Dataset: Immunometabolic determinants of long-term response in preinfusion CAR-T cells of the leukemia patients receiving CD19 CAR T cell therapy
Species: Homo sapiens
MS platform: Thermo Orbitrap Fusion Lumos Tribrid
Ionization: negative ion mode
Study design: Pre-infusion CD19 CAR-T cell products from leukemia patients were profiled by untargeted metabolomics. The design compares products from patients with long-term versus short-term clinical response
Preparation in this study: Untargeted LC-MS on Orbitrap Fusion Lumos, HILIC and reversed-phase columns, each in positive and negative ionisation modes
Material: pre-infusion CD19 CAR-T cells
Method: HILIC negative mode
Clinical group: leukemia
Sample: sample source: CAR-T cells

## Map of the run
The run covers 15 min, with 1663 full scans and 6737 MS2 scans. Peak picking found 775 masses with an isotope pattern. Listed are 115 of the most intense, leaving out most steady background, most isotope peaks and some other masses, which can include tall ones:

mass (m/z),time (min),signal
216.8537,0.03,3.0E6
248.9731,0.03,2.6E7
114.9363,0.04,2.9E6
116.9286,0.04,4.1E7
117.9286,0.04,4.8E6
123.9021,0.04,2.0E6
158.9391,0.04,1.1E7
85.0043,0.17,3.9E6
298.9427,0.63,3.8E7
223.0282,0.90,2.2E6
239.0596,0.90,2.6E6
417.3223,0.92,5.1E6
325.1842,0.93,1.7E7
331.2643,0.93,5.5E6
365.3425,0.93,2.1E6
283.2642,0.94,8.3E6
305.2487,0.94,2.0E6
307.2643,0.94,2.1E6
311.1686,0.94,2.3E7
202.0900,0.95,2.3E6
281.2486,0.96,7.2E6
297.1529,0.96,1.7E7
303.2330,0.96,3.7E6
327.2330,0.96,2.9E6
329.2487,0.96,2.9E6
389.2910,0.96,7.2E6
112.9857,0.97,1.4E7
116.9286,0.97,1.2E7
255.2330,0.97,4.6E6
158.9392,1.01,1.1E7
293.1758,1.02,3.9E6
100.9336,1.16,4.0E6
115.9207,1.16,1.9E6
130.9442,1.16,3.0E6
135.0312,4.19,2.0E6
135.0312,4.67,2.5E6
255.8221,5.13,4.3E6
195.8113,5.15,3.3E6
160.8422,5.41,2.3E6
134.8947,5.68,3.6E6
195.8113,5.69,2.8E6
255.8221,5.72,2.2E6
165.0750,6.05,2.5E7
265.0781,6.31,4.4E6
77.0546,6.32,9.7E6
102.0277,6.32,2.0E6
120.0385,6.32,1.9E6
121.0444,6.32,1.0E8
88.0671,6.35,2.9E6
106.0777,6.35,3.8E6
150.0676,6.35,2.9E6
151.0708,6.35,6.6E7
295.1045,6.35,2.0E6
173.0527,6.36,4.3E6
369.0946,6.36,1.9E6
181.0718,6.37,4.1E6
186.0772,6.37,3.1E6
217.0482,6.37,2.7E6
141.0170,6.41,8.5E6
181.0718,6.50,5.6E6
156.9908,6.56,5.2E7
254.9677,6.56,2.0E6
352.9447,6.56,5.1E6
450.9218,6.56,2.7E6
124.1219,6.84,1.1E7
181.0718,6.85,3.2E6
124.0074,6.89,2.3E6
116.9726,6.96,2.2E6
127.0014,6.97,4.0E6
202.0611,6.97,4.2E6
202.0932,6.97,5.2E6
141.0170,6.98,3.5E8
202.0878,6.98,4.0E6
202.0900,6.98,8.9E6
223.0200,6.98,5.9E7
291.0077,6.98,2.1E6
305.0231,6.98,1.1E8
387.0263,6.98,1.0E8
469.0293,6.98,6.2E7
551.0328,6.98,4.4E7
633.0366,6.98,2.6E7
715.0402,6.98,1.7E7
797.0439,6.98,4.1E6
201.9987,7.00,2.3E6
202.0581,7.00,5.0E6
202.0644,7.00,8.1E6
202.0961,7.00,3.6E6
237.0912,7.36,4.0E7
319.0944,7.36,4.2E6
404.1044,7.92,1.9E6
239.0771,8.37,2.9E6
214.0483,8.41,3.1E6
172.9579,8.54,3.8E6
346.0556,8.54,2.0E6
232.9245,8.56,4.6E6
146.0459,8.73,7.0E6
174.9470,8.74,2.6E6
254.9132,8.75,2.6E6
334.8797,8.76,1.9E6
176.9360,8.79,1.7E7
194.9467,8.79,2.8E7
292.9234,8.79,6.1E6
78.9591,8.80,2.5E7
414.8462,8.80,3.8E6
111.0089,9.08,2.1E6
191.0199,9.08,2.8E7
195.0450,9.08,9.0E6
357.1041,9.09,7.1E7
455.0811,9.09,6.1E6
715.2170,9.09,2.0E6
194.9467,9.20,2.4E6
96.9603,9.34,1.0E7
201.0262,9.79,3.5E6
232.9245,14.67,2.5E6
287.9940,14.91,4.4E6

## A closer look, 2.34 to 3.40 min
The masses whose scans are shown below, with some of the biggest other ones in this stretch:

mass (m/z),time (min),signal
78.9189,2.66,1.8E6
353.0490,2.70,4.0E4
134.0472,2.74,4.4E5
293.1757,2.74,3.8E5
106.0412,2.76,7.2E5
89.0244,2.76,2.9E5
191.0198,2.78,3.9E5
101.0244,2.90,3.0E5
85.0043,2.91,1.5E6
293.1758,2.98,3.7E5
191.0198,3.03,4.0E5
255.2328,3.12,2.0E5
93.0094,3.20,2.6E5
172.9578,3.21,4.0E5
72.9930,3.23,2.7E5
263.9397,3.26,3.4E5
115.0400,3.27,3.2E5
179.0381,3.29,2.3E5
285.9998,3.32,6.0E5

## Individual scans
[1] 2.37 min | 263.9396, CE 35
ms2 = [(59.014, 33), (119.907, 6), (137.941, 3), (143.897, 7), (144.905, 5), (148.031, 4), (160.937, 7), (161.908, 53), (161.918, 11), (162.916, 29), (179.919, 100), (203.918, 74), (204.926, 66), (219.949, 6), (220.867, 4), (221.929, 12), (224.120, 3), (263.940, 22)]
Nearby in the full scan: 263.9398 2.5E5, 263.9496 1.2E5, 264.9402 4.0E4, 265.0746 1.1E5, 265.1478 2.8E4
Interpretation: Reads as inorganic or metal-containing ion. (p = 0.80)

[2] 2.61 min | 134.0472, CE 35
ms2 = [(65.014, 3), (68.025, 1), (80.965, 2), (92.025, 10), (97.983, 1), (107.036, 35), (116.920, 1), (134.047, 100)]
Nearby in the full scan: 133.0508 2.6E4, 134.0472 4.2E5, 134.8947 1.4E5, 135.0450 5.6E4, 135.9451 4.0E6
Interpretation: C5H5N5, seen as [M-H]-; assigned to Adenine, Nc1nc[nH]c2ncnc1-2. (p = 0.95).
Annotated peaks:
  134.047 = precursor
  107.036 = C4H3N4-
  92.025 = C4H2N3-
  65.014 = C3HN2-
Possible structures for C5H5N5 [M-H]- (probability):
  Adenine, Nc1nc[nH]c2ncnc1-2, p=95%
  other, p=5%

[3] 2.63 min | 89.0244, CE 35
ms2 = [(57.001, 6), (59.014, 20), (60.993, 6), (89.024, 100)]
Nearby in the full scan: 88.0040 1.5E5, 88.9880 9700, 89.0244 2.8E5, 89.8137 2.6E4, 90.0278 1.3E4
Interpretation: Ion C3H5O3-, likely [M-H]- of C3H6O3; structure open. (p = 0.94).
Annotated peaks:
  89.024 = precursor
  60.993 = CHO3-
  59.014 = C2H3O2-
Possible structures for C3H6O3 [M-H]- (probability):
  Methoxyacetic acid, COCC(=O)O, p=34%
  oxetane-2,2-diol, OC1(O)CCO1, p=10%
  3-(hydroxymethyl)oxiran-2-ol, OCC1OC1O, p=9%
  other, p=47%

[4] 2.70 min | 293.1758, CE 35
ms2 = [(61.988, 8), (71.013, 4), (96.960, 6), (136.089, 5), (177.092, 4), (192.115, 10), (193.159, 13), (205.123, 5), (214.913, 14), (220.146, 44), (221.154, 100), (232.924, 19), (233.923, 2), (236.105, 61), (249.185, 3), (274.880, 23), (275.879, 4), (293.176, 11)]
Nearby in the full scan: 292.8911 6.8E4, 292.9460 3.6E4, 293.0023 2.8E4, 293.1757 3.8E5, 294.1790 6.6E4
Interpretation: The ion is C17H25O4-. (p = 1.00). Class: Prenol lipids.
Annotated peaks:
  293.176 = precursor
  236.105 = C13H16O4-•
  221.154 = C14H21O2-
  220.146 = C14H20O2-•
  205.123 = C13H17O2-
  193.159 = C13H21O-
  71.013 = C3H3O2-

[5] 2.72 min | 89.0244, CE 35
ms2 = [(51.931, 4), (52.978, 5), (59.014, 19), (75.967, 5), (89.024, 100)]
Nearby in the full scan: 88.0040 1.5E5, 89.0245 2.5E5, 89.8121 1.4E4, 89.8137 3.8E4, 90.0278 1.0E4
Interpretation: Ion C3H5O3-, likely [M-H]- of C3H6O3; structure open. (p = 0.93).
Annotated peaks:
  89.024 = precursor
  59.014 = C2H3O2-
Possible structures for C3H6O3 [M-H]- (probability):
  3-hydroxypropionic acid, O=C(O)CCO, p=36%
  3-(hydroxymethyl)oxiran-2-ol, OCC1OC1O, p=10%
  Methoxyacetic acid, COCC(=O)O, p=10%
  other, p=44%

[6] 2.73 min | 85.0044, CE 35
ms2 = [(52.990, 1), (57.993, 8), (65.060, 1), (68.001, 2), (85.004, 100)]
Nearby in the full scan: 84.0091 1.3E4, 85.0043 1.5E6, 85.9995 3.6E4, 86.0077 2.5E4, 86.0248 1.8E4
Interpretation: Ion C2HN2O2-, likely [M-H]- of C2H2N2O2; structure open. (p = 0.92).
Annotated peaks:
  85.004 = precursor
  68.001 = C2N2O-•
  57.993 = CNO2-
Possible structures for C2H2N2O2 [M-H]- (probability):
  1-cyano-N-hydroxyformamide, N#CC(=O)NO, p=14%
  oxazirene-3-carboxamide, NC(=O)C1=NO1, p=6%
  Furoxan, [O-][n+]1ccno1, p=4%
  other, p=76%

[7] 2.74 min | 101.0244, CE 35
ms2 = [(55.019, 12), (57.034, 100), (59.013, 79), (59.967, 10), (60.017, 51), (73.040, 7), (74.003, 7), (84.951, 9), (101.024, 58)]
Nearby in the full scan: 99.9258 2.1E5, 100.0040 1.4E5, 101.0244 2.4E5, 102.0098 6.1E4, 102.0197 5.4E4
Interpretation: The ion is C4H5O3-. (p = 1.00).
Annotated peaks:
  101.024 = precursor
  59.013 = C2H3O2-
  57.034 = C3H5O-
  55.019 = C3H3O-

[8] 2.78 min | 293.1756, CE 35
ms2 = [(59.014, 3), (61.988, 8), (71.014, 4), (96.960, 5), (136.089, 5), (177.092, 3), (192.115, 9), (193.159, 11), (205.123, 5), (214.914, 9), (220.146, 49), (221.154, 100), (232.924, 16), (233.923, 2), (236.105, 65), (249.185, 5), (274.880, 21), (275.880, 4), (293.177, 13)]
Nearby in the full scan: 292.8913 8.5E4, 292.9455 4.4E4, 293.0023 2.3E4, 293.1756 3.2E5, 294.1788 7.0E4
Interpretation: Ion C17H25O4-, likely [M-H]- of C17H26O4; structure open. (p = 0.98). Class: Prenol lipids.
Annotated peaks:
  293.177 = precursor
  249.185 = C16H25O2-
  236.105 = C13H16O4-•
  221.154 = C14H21O2-
  220.146 = C14H20O2-•
  205.123 = C13H17O2-
  193.159 = C13H21O-
Possible structures for C17H26O4 [M-H]- (probability):
  CC(C)(C)C1=CC(O)(CCC(=O)O)C=C(C(C)(C)C)C1=O, p=30%
  2-(3,5-ditert-butyl-4-hydroxyphenoxy)propanoic acid, CC(Oc1cc(C(C)(C)C)c(O)c(C(C)(C)C)c1)C(=O)O, p=4%
  CCOC(=O)C1=CC(O)(C(C)(C)C)C(=O)C(C(C)(C)C)=C1, p=3%
  other, p=63%

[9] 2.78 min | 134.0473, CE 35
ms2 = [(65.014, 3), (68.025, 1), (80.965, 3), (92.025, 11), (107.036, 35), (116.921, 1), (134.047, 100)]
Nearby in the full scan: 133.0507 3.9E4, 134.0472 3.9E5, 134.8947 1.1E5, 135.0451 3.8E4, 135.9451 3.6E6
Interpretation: C5H5N5, seen as [M-H]-; assigned to Adenine, Nc1nc[nH]c2ncnc1-2. (p = 0.95).
Annotated peaks:
  134.047 = precursor
  107.036 = C4H3N4-
  92.025 = C4H2N3-
  65.014 = C3HN2-
Possible structures for C5H5N5 [M-H]- (probability):
  Adenine, Nc1nc[nH]c2ncnc1-2, p=95%
  other, p=5%

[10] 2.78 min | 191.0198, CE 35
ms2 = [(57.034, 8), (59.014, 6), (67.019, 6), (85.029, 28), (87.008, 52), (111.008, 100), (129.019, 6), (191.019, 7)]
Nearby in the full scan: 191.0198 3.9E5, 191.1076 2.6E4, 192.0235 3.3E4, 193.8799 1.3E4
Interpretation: [M-H]- of Citric acid (C6H8O7); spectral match. O=C(O)CC(O)(CC(=O)O)C(=O)O. Belongs to Organic acids and derivatives / Carboxylic acids and derivatives.
Annotated peaks:
  191.019 = precursor
  129.019 = C5H5O4-
  111.008 = C5H3O3-
  87.008 = C3H3O3-
  85.029 = C4H5O2-
  67.019 = C4H3O-
  59.014 = C2H3O2- acetate or sugar cross-ring ion
  57.034 = C3H5O-

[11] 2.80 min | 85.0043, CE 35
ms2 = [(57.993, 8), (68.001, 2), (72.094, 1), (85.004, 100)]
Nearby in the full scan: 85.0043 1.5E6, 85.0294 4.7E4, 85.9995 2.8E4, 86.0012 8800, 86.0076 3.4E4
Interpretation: Ion C2HN2O2-, likely [M-H]- of C2H2N2O2; structure open. (p = 0.99).
Annotated peaks:
  85.004 = precursor
  68.001 = C2N2O-•
  57.993 = CNO2-
Possible structures for C2H2N2O2 [M-H]- (probability):
  1-cyano-N-hydroxyformamide, N#CC(=O)NO, p=30%
  Furoxan, [O-][n+]1ccno1, p=10%
  other, p=60%

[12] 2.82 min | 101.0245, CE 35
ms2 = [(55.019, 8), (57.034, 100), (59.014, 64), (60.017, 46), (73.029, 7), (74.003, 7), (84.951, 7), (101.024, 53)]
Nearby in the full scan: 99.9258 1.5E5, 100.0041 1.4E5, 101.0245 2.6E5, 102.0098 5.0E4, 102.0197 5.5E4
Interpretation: The ion is C4H5O3-. (p = 1.00).
Annotated peaks:
  101.024 = precursor
  73.029 = C3H5O2-
  59.014 = C2H3O2-
  57.034 = C3H5O-
  55.019 = C3H3O-

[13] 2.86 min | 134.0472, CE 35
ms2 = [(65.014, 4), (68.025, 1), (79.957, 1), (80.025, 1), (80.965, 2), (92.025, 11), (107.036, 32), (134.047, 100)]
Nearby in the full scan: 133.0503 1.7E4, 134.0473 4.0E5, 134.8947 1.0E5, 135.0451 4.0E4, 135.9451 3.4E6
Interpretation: C5H5N5, seen as [M-H]-. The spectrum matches Adenine, Nc1ncnc2[nH]cnc12 (MSI level 2). Belongs to Imidazopyrimidines.
Annotated peaks:
  134.047 = precursor
  107.036 = C4H3N4-
  92.025 = C4H2N3-
  80.025 = C3H2N3-
  65.014 = C3HN2-

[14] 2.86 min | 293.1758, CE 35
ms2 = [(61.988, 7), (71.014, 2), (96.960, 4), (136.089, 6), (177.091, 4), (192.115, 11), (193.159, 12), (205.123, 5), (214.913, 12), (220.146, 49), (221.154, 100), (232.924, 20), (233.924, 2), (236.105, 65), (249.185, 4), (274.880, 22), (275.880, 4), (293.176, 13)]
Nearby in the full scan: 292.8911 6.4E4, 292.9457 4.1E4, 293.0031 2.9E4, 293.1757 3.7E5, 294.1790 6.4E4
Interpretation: Ion C17H25O4-, likely [M-H]- of C17H26O4; structure open. (p = 0.98). Class: Prenol lipids.
Annotated peaks:
  293.176 = precursor
  249.185 = C16H25O2-
  236.105 = C13H16O4-•
  221.154 = C14H21O2-
  220.146 = C14H20O2-•
  205.123 = C13H17O2-
  193.159 = C13H21O-
  192.115 = C12H16O2-•
Possible structures for C17H26O4 [M-H]- (probability):
  CC(C)(C)C1=CC(O)(CCC(=O)O)C=C(C(C)(C)C)C1=O, p=30%
  2-(3,5-ditert-butyl-4-hydroxyphenoxy)propanoic acid, CC(Oc1cc(C(C)(C)C)c(O)c(C(C)(C)C)c1)C(=O)O, p=4%
  CCOC(=O)C1=CC(O)(C(C)(C)C)C(=O)C(C(C)(C)C)=C1, p=3%
  other, p=63%

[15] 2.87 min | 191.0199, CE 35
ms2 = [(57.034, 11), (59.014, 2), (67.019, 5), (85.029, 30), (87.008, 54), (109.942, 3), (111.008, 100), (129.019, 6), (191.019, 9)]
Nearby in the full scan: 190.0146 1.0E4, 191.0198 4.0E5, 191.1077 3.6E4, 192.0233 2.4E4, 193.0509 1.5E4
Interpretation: Putatively Citric acid (C6H8O7, [M-H]-): C(C(=O)O)C(O)(CC(=O)O)C(=O)O. Class: Organic acids and derivatives > Carboxylic acids and derivatives.
Annotated peaks:
  191.019 = precursor
  129.019 = C5H5O4-
  111.008 = C5H3O3-
  87.008 = C3H3O3-
  85.029 = C4H5O2-
  67.019 = C4H3O-
  59.014 = C2H3O2- acetate or sugar cross-ring ion
  57.034 = C3H5O-

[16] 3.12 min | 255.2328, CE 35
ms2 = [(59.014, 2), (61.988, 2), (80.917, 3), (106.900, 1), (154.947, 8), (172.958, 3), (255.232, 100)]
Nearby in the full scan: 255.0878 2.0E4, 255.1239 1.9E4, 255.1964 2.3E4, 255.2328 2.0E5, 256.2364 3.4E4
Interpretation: Best ion formula, uncertain: C16H31O2-. This scan alone may not settle the call.

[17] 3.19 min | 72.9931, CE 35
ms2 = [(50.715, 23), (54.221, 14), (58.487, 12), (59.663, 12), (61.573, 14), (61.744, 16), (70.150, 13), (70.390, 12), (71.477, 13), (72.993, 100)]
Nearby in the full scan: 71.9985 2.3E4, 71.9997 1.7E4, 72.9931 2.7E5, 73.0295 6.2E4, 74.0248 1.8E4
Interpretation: The ion is C2HO3-. This scan alone may not settle the call.

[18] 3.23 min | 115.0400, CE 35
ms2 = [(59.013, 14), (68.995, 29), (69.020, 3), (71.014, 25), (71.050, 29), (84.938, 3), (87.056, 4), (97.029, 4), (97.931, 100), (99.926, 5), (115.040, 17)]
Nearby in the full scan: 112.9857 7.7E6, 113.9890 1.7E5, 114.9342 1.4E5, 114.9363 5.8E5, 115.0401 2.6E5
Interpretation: The ion is C5H7O3-. The spectrum may be mixed.

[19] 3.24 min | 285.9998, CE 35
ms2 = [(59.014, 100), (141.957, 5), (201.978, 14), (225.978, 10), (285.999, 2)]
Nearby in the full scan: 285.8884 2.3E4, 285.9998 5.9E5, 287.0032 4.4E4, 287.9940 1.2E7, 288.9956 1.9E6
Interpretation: Neutral losses: C2H4O2 to 225.978. By mass alone: 59.014 C2H3O2-. Formula candidates: C5H10N3O7P2- 0.08.

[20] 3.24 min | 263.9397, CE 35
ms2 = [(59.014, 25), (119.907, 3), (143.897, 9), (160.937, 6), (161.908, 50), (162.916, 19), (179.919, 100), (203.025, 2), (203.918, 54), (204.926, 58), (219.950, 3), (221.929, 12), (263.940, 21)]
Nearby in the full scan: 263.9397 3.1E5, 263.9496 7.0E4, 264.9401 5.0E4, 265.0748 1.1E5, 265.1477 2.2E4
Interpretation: Reads as inorganic or metal-containing ion. (p = 0.80)

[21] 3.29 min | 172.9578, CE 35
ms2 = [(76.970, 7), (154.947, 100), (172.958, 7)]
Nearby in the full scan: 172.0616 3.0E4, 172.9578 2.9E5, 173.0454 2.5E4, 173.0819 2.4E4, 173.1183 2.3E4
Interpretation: Reads as inorganic or metal-containing ion. (p = 0.80)

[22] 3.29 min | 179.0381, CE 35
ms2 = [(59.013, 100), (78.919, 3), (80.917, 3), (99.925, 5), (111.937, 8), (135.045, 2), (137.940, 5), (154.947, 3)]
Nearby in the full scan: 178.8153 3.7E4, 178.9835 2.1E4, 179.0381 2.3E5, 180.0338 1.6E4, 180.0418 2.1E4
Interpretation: By mass alone: 59.013 C2H3O2-. Formula candidates: C6H11O4S- 0.18.

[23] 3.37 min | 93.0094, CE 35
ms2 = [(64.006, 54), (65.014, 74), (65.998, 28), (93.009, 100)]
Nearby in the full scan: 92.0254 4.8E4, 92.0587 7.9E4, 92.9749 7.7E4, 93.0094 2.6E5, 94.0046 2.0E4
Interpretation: Tentatively 2-(hydroxymethylidene)propanedinitrile, N#CC(C#N)=CO (C4H2N2O, [M-H]-). (p = 0.52).
Annotated peaks:
  93.009 = precursor
  65.998 = C3NO-
  65.014 = C3HN2-
  64.006 = C3N2-•
Possible structures for C4H2N2O [M-H]- (probability):
  2-(hydroxymethylidene)propanedinitrile, N#CC(C#N)=CO, p=52%
  other, p=48%

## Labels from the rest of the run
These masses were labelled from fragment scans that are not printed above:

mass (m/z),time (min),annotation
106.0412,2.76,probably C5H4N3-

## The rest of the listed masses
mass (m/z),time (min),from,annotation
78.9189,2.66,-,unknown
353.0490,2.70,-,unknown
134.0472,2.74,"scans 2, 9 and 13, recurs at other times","Adenine, C5H5N5 [M-H]- (perhaps background, or a peak's tail)"
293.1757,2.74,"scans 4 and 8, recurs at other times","probably C17H26O4 [M-H]- (perhaps background, or a peak's tail)"
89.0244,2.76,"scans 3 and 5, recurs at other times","probably C3H6O3 [M-H]- (perhaps background, or a peak's tail)"
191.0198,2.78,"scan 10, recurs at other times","putatively Citric acid, C6H8O7 [M-H]- (perhaps background, or a peak's tail)"
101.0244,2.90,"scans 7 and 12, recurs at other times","C4H5O3- (perhaps background, or a peak's tail)"
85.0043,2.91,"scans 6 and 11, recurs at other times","probably C2H2N2O2 [M-H]- (perhaps background, or a peak's tail)"
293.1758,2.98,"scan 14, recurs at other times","probably C17H26O4 [M-H]- (perhaps background, or a peak's tail)"
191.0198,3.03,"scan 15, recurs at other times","putatively Citric acid, C6H8O7 [M-H]- (perhaps background, or a peak's tail)"
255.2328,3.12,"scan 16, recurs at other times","tentatively C16H31O2- (perhaps background, or a peak's tail)"
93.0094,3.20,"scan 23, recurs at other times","tentatively 2-(hydroxymethylidene)propanedinitrile, C4H2N2O [M-H]- (perhaps background, or a peak's tail)"
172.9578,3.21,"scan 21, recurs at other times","probably an inorganic or metal-containing ion (perhaps background, or a peak's tail)"
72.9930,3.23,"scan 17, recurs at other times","probably C2HO3- (perhaps background, or a peak's tail)"
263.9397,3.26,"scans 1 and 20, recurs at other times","probably an inorganic or metal-containing ion (perhaps background, or a peak's tail)"
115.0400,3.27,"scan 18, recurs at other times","probably C5H7O3- (the spectrum may be mixed) (perhaps background, or a peak's tail)"
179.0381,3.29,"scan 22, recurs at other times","unknown (perhaps background, or a peak's tail)"
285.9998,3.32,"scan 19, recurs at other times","unknown (perhaps background, or a peak's tail)"